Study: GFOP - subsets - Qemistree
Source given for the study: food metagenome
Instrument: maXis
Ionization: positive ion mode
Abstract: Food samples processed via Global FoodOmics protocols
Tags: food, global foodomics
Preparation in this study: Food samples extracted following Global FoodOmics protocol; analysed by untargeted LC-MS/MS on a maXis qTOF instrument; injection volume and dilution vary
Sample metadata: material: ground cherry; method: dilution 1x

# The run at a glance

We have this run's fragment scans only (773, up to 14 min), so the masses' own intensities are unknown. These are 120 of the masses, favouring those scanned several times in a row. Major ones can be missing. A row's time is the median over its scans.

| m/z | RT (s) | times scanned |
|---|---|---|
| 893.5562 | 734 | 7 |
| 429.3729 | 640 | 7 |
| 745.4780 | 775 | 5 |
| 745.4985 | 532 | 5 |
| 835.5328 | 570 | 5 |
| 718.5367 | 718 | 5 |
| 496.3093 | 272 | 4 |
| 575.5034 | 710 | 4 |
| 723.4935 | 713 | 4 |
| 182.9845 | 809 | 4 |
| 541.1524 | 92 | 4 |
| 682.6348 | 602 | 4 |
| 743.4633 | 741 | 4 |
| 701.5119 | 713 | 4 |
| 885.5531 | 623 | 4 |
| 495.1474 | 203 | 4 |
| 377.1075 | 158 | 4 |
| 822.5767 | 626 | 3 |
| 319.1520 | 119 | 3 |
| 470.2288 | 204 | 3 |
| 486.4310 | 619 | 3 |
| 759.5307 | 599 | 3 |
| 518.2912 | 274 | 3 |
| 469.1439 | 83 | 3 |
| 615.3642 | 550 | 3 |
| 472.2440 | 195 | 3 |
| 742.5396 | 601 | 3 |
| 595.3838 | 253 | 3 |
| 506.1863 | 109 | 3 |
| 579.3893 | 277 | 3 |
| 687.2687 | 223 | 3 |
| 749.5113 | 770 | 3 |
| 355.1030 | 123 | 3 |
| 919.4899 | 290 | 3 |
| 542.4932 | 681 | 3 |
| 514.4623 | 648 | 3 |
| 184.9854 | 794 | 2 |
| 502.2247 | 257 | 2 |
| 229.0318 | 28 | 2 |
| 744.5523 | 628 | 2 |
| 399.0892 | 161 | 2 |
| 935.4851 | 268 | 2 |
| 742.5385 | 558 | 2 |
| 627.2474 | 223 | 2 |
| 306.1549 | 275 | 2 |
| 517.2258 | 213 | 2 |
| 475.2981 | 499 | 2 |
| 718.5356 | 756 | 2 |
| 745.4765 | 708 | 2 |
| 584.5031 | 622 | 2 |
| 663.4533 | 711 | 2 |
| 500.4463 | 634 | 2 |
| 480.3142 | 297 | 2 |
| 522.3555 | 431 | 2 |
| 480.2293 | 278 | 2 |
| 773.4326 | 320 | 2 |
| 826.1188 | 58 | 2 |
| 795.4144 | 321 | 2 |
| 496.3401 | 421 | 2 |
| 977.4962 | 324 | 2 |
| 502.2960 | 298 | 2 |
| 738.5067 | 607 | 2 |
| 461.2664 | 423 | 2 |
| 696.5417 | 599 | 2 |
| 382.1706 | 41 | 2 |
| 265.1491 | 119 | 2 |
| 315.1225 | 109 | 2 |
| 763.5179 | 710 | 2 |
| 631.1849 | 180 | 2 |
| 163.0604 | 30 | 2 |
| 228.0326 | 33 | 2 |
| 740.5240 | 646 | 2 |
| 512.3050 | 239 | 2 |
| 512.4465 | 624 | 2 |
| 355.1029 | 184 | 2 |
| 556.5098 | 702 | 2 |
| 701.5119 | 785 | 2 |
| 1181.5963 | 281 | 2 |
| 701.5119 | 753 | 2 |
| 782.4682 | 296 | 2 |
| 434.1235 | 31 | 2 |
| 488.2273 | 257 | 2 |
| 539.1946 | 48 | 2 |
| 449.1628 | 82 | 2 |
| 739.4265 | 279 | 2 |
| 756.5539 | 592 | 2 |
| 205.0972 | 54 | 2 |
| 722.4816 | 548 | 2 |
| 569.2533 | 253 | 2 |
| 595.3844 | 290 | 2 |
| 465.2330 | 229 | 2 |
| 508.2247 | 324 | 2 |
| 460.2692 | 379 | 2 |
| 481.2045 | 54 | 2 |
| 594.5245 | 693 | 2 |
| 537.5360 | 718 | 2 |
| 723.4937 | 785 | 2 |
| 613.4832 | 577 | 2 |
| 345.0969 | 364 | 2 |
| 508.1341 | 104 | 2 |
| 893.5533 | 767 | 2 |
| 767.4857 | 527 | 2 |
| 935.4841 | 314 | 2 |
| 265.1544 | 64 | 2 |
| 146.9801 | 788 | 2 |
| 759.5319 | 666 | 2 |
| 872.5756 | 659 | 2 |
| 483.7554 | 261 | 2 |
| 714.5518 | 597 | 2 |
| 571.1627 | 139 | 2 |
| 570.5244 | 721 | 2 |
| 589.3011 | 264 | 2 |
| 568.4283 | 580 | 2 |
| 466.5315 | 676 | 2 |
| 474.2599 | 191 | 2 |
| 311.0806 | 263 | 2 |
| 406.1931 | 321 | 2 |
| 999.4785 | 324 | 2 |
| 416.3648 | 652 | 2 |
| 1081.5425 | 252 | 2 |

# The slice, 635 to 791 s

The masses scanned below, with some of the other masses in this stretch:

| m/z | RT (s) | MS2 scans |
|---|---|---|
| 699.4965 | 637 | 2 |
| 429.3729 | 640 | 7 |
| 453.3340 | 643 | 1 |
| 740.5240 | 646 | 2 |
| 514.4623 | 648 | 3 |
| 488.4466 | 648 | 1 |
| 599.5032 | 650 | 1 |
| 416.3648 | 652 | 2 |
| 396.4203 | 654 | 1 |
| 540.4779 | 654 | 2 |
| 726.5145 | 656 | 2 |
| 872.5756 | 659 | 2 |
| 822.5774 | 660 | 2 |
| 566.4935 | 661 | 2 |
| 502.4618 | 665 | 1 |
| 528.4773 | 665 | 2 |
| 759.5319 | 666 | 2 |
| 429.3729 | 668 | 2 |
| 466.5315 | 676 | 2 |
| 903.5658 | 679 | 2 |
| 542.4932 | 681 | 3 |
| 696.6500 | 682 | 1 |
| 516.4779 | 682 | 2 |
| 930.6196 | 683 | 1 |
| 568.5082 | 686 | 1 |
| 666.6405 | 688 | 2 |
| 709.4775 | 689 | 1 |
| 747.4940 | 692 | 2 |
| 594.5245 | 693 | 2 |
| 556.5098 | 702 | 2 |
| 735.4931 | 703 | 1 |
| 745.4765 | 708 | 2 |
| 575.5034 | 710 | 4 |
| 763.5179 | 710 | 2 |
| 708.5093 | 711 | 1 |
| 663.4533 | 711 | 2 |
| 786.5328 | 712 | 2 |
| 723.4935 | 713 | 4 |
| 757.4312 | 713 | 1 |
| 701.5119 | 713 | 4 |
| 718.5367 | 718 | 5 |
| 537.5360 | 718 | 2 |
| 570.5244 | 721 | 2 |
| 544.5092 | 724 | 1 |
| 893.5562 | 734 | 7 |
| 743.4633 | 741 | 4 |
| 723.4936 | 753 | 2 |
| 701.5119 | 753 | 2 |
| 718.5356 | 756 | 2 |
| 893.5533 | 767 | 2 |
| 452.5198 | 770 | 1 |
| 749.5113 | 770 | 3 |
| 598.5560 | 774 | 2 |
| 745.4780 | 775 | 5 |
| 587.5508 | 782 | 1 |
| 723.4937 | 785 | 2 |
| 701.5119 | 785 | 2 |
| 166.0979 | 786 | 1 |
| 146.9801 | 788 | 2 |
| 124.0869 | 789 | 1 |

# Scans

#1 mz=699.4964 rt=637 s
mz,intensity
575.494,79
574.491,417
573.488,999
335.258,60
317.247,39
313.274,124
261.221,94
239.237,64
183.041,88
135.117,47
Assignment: [M+H]+ of C39H71O8P; a weak lead is CCC=CCC=CCC=CCCCCCCCC(=O)OC(COC(=O)CCCCCCCCCCCCCCC)COP(=O)(O)OCC or something close to it. Estimated probability 0.68. Likely class: Glycerophospholipids.
Fragment ions:
  135.117 = C10H15+
  183.041 = C5H12O5P+
  239.237 = C16H31O+
  261.221 = C18H29O+
  313.274 = C19H37O3+
  335.258 = C21H35O3+
  573.488 = C37H65O4+ (C2H7O4P lost)

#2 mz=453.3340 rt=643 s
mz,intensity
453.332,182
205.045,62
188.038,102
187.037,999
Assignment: Best ion formula, uncertain: C28H46NaO3+. Estimated probability 0.58.
Fragment ions:
  187.037 = C9H8NaO3+
  453.332 = C28H46NaO3+ precursor
Ranked candidates for C28H46O3 [M+Na]+:
  Cc1c(O)cc2c(c1C=O)OC(C)(CCCC(C)CCCC(C)CCCC(C)C)CC2, p=0.11
  Cc1cc(O)c(C=O)c2c1OC(C)(CCCC(C)CCCC(C)CCCC(C)C)CC2, p=0.10
  CC(=O)c1c(O)ccc2c1OC(C)(CCCC(C)CCCC(C)CCCC(C)C)CC2, p=0.06
  CC(=O)c1cc2c(cc1O)OC(C)(CCCC(C)CCCC(C)CCCC(C)C)CC2, p=0.04
  something else, p=0.69

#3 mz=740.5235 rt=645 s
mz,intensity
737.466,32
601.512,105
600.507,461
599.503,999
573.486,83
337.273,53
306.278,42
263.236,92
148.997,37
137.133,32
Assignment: Level 3: PE 36:4 | C41H74NO8P | [M+H]+.
Fragment ions:
  306.278 = C20H36NO+
  337.273 = C21H37O3+
  573.486 = C37H65O4+ (C4H10NO4P lost)
  599.503 = C39H67O4+ (C2H8NO4P lost)

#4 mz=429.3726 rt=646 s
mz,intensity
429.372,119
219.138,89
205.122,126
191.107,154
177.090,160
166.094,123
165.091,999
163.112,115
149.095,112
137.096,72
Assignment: The ion is C29H49O2+. Estimated probability 0.98.
Fragment ions:
  137.096 = C9H13O+
  149.095 = C10H13O+
  163.112 = C11H15O+
  165.091 = C10H13O2+
  177.090 = C11H13O2+
  191.107 = C12H15O2+
  205.122 = C13H17O2+
  219.138 = C14H19O2+
  429.372 = C29H49O2+ precursor
Ranked candidates for C29H48O2 [M+H]+:
  Cc1c(C)c2c(c(C)c1O)CCC(C)(C=CCC(C)CCCC(C)CCCC(C)C)O2, p=0.26
  something else, p=0.74

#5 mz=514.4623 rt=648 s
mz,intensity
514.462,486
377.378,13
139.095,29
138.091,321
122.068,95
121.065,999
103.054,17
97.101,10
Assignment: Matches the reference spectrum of FA 26:1 amide of tyramine: C34H59NO2, ion [M+H]+.
Fragment ions:
  97.101 = C7H13+
  103.054 = C8H7+
  121.065 = C8H9O+
  138.091 = C8H12NO+
  377.378 = C26H49O+ (C8H11NO lost)
  514.462 = C34H60NO2+ precursor

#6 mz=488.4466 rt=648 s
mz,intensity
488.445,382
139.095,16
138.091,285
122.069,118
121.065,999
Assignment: [M+H]+ of C32H57NO2; a weak lead is N-Tetracosanoyltyramine, CCCCCCCCCCCCCCCCCCCCCCCC(=O)NCCc1ccc(O)cc1 or something close to it. Estimated probability 0.68.
Fragment ions:
  121.065 = C8H9O+
  138.091 = C8H12NO+
  488.445 = C32H58NO2+ precursor

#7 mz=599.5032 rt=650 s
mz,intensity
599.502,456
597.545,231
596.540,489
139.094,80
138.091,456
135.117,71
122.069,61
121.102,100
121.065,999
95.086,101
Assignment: Best ion formula, uncertain: C39H67O4+.

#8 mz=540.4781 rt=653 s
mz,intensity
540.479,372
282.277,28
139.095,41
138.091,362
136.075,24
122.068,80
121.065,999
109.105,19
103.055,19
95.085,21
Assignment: A weak lead: FA 28:2 amide of tyramine, C36H61NO2, [M+H]+. Estimated probability 0.56.
Fragment ions:
  121.065 = C8H9O+
  138.091 = C8H12NO+
  540.479 = C36H62NO2+ precursor

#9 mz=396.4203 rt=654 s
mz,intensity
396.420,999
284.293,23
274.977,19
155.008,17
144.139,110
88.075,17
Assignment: C26H54NO+; most likely C26H53NO as [M+H]+. No structure assigned. Estimated probability 0.81. Likely class: Fatty Acyls.
Fragment ions:
  88.075 = C4H10NO+
  144.139 = C8H18NO+
  396.420 = C26H54NO+ precursor
Ranked candidates for C26H53NO [M+H]+:
  N-octadecyloctanamide, CCCCCCCCCCCCCCCCCCNC(=O)CCCCCCC, p=0.47
  N-octyloctadecanamide, CCCCCCCCCCCCCCCCCC(=O)NCCCCCCCC, p=0.19
  16-methyl-N-octylheptadecanamide, CCCCCCCCNC(=O)CCCCCCCCCCCCCCC(C)C, p=0.08
  something else, p=0.26

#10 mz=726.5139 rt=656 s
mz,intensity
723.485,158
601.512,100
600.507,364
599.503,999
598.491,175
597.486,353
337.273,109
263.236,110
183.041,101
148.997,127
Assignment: Best ion formula, uncertain: C41H74O8P+. The selected precursor is its M+1 isotope peak. Estimated probability 0.72.

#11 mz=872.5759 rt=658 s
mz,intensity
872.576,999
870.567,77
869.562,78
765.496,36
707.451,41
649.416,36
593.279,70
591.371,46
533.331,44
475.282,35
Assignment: Not annotated.

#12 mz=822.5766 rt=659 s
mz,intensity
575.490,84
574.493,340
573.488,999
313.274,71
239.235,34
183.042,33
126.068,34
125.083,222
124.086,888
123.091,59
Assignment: Small ions: 124.086 C6H10N3+, 123.091 C7H11N2+.

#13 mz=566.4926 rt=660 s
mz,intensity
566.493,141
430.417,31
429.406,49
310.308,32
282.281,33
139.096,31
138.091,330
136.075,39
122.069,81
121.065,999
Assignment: C38H64NO2+; most likely C38H63NO2 as [M+H]+. No structure assigned. Estimated probability 0.84. Likely class: Phenols.
Fragment ions:
  121.065 = C8H9O+
  138.091 = C8H12NO+
  566.493 = C38H64NO2+ precursor

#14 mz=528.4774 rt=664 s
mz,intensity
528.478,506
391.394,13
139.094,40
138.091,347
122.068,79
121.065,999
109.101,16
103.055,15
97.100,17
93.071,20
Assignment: The ion is C35H62NO2+. Estimated probability 1.00.
Fragment ions:
  121.065 = C8H9O+
  138.091 = C8H12NO+
  528.478 = C35H62NO2+ precursor

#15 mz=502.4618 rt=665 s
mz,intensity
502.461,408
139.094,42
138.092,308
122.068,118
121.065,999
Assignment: Likely N-[2-(4-hydroxyphenyl)ethyl]pentacosanamide, CCCCCCCCCCCCCCCCCCCCCCCCC(=O)NCCc1ccc(O)cc1 or a close isomer (C33H59NO2, [M+H]+). Estimated probability 0.80.
Fragment ions:
  121.065 = C8H9O+
  138.092 = C8H12NO+
  502.461 = C33H60NO2+ precursor
Ranked candidates for C33H59NO2 [M+H]+:
  N-[2-(4-hydroxyphenyl)ethyl]pentacosanamide, CCCCCCCCCCCCCCCCCCCCCCCCC(=O)NCCc1ccc(O)cc1, p=0.39
  something else, p=0.61

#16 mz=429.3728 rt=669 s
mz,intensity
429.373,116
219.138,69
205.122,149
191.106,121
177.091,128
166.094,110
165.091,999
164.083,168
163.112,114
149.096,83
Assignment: C29H49O2+; most likely C29H48O2 as [M+H]+. No structure assigned. Estimated probability 0.74.
Fragment ions:
  149.096 = C10H13O+
  163.112 = C11H15O+
  164.083 = C10H12O2+•
  165.091 = C10H13O2+
  177.091 = C11H13O2+
  191.106 = C12H15O2+
  205.122 = C13H17O2+
  219.138 = C14H19O2+
  429.373 = C29H49O2+ precursor

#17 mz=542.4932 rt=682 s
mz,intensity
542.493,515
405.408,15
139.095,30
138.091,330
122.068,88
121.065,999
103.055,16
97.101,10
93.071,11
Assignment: The ion is C36H64NO2+. Estimated probability 1.00.
Fragment ions:
  121.065 = C8H9O+
  138.091 = C8H12NO+
  542.493 = C36H64NO2+ precursor

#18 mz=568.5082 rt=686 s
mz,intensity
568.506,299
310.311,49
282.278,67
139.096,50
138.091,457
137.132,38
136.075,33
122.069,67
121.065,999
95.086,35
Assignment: C38H66NO2+; most likely C38H65NO2 as [M+H]+. No structure assigned. Estimated probability 0.86. Likely class: Phenols.
Fragment ions:
  121.065 = C8H9O+
  138.091 = C8H12NO+
  282.278 = C18H36NO+
  310.311 = C20H40NO+
  568.506 = C38H66NO2+ precursor

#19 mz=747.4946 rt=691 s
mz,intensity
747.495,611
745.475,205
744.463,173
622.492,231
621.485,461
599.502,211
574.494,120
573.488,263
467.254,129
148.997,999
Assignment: C41H73NaO8P+; most likely C41H73O8P as [M+Na]+. No structure assigned. Estimated probability 0.94. Likely class: Glycerophospholipids.
Fragment ions:
  148.997 = C2H7NaO4P+
  573.488 = C37H65O4+ (C4H8NaO4P lost)
  747.495 = C41H73NaO8P+ precursor

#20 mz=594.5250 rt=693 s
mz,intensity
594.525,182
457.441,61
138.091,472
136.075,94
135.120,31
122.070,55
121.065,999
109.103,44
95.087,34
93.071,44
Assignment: C40H68NO2+; most likely C40H67NO2 as [M+H]+. No structure assigned. Estimated probability 0.92.
Fragment ions:
  93.071 = C7H9+
  121.065 = C8H9O+
  136.075 = C8H10NO+
  138.091 = C8H12NO+
  457.441 = C32H57O+ (C8H11NO lost)
  594.525 = C40H68NO2+ precursor

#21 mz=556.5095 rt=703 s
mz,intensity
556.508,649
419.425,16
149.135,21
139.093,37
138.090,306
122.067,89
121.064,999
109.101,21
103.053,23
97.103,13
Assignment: Lipid FA 29:1 amide of tyramine (C37H65NO2, [M+H]+), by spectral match. Double-bond position and branching are not determined.
Fragment ions:
  109.101 = C8H13+
  121.064 = C8H9O+
  419.425 = C29H55O+ (C8H11NO lost)
  556.508 = C37H66NO2+ precursor

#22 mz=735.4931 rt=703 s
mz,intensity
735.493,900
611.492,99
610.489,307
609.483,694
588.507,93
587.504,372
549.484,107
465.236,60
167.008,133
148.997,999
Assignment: C40H73NaO8P+; most likely C40H73O8P as [M+Na]+. No structure assigned. Estimated probability 0.97.
Fragment ions:
  148.997 = C2H7NaO4P+
  167.008 = C2H9NaO5P+
  465.236 = C23H39NaO6P+
  549.484 = C33H66NaO4+ (C7H7O4P lost)
  587.504 = C38H67O4+ (C2H6NaO4P lost)
  735.493 = C40H73NaO8P+ precursor

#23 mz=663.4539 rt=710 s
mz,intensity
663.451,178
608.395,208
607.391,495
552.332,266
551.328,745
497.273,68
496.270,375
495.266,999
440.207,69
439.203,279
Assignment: Neutral formula C42H63O4P ([M+H]+); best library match Tris(2,4-di-tert-butylphenyl)phosphate, SMILES CC(C)(C)c1ccc(OP(=O)(Oc2ccc(C(C)(C)C)cc2C(C)(C)C)Oc2ccc(C(C)(C)C)cc2C(C)(C)C)c(C(C)(C)C)c1. Stereochemistry is not determined.
Fragment ions:
  439.203 = C26H32O4P+
  495.266 = C30H40O4P+ (C12H24 lost)
  551.328 = C34H48O4P+ (C8H16 lost)
  607.391 = C38H56O4P+ (C4H8 lost)
  663.451 = C42H64O4P+ precursor

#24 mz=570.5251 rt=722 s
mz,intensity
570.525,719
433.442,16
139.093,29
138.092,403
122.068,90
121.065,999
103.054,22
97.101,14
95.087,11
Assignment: The ion is C38H68NO2+. Estimated probability 1.00. Likely class: Phenols.
Fragment ions:
  121.065 = C8H9O+
  138.092 = C8H12NO+
  570.525 = C38H68NO2+ precursor

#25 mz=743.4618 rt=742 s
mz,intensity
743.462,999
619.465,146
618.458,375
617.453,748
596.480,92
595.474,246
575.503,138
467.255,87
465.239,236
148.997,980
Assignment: C41H69NaO8P+; most likely C41H69O8P as [M+Na]+. No structure assigned. Estimated probability 0.95.
Fragment ions:
  148.997 = C2H7NaO4P+
  595.474 = C39H63O4+ (C2H6NaO4P lost)
  743.462 = C41H69NaO8P+ precursor
Ranked candidates for C41H69O8P [M+Na]+:
  CCC=CCC=CCC=CCCCCCCCC(=O)OCC(COP(=O)(O)OCC)OC(=O)CCCCCCCC=CCC=CCC=CCC, p=0.51
  CCC=CCC=CCC=CCCCCCCCCCC(=O)OC(COC(=O)CCCCCC=CCC=CCC=CCC)COP(=O)(O)OCC, p=0.11
  something else, p=0.38

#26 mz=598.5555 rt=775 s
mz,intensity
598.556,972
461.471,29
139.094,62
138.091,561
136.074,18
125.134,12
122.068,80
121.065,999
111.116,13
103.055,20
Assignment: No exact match. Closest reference: FA 30:1 amide of tyramine ([M+H]+ 570.5245), shifted by +28.0313 (+C2H4). (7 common, 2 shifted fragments) So [M+H]+ of C40H71NO2. Reads as C2H4 more (chain two carbons longer, or two methyls).
Fragment ions:
  103.055 = C8H7+
  111.116 = C8H15+
  121.065 = C8H9O+
  138.091 = C8H12NO+
  461.471 = C32H61O+ (C8H11NO lost)
  598.556 = C40H72NO2+ precursor

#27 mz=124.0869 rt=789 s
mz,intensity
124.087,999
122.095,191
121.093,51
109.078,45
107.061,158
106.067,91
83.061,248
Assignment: The ion is C6H10N3+. Estimated probability 1.00. Likely class: Diazines.
Fragment ions:
  83.061 = C4H7N2+ (C2H3N lost)
  107.061 = C6H7N2+ (NH3 lost)
  124.087 = C6H10N3+ precursor

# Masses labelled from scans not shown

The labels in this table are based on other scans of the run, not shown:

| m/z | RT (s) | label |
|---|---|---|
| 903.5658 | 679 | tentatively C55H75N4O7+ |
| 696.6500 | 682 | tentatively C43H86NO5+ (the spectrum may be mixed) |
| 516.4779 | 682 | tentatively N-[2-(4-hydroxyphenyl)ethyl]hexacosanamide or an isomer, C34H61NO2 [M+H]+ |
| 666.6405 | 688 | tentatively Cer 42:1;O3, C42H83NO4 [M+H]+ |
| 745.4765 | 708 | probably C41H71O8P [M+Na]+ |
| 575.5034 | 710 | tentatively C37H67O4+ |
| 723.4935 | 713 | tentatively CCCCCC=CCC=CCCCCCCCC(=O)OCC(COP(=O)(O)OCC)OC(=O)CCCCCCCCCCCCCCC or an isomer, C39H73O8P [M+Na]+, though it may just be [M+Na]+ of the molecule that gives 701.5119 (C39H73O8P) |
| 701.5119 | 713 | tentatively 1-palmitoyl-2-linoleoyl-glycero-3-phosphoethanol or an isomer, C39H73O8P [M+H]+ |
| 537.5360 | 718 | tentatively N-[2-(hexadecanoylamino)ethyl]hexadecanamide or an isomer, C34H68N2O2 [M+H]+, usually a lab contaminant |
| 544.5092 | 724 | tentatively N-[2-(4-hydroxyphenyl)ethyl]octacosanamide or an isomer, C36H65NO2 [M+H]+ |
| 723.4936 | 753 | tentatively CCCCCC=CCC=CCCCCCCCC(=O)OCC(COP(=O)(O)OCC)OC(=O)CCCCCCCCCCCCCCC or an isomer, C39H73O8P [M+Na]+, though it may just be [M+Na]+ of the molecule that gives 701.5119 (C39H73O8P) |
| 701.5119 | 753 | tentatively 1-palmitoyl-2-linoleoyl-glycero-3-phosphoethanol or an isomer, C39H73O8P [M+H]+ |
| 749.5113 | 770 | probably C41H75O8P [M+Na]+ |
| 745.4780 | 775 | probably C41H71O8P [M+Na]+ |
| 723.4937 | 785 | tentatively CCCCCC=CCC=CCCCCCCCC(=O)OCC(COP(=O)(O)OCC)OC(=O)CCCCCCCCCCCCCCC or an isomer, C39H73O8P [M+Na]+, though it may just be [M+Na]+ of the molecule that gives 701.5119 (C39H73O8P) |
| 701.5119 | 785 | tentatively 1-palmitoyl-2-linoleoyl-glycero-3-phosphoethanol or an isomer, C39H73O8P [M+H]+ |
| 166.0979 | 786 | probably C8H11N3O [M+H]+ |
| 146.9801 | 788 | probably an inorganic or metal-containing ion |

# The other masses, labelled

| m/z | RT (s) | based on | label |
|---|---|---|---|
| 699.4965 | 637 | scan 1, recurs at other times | tentatively CCC=CCC=CCC=CCCCCCCCC(=O)OC(COC(=O)CCCCCCCCCCCCCCC)COP(=O)(O)OCC or an isomer, C39H71O8P [M+H]+ (perhaps background, or a peak's tail) |
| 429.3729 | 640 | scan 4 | C29H49O2+ |
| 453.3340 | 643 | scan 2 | tentatively C28H46NaO3+ |
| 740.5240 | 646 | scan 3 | PE 36:4, C41H74NO8P [M+H]+ |
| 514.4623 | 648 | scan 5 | putatively FA 26:1 amide of tyramine, C34H59NO2 [M+H]+ |
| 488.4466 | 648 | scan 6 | tentatively N-Tetracosanoyltyramine or an isomer, C32H57NO2 [M+H]+ |
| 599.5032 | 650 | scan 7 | tentatively C39H67O4+ |
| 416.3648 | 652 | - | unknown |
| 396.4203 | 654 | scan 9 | probably C26H53NO [M+H]+ |
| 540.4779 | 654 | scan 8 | tentatively FA 28:2 amide of tyramine, C36H61NO2 [M+H]+ |
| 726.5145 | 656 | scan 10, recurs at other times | perhaps an isotope peak of C41H74O8P+ (perhaps background, or a peak's tail) |
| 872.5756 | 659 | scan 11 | unknown |
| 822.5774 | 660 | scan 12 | unknown |
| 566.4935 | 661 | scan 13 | probably C38H63NO2 [M+H]+ |
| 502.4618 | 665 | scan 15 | likely N-[2-(4-hydroxyphenyl)ethyl]pentacosanamide or an isomer, C33H59NO2 [M+H]+ |
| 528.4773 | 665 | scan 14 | C35H62NO2+ |
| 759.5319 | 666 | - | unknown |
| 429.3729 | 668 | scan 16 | probably C29H48O2 [M+H]+ |
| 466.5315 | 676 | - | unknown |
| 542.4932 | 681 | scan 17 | C36H64NO2+ |
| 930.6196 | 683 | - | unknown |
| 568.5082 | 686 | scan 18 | probably C38H65NO2 [M+H]+ |
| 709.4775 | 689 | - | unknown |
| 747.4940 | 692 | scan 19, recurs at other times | probably C41H73O8P [M+Na]+ (perhaps background, or a peak's tail) |
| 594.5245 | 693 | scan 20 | probably C40H67NO2 [M+H]+ |
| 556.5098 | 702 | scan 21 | putatively FA 29:1 amide of tyramine, C37H65NO2 [M+H]+ |
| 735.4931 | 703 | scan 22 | probably C40H73O8P [M+Na]+ |
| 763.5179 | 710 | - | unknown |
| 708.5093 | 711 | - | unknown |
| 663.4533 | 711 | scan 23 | putatively Tris(2,4-di-tert-butylphenyl)phosphate, C42H63O4P [M+H]+, usually a lab contaminant |
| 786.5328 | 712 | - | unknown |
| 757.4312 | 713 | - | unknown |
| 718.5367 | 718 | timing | probably [M+NH4]+ of the molecule that gives 701.5119 (C39H73O8P) |
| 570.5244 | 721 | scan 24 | C38H68NO2+ |
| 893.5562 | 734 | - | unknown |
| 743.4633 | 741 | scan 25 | probably C41H69O8P [M+Na]+ |
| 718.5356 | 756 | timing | probably [M+NH4]+ of the molecule that gives 701.5119 (C39H73O8P) |
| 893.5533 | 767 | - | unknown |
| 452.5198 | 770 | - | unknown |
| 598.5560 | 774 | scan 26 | probably C40H71NO2 [M+H]+ |
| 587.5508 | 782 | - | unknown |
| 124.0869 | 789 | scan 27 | C6H10N3+ |

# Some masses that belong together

- At 713 s, 2 masses probably come from one molecule, tentatively 1-palmitoyl-2-linoleoyl-glycero-3-phosphoethanol or an isomer (C39H73O8P): 701.5119 [M+H]+ and 718.5367 [M+NH4]+.
- At 753 s, 2 masses probably come from one molecule, tentatively 1-palmitoyl-2-linoleoyl-glycero-3-phosphoethanol or an isomer (C39H73O8P): 701.5119 [M+H]+ and 718.5356 [M+NH4]+.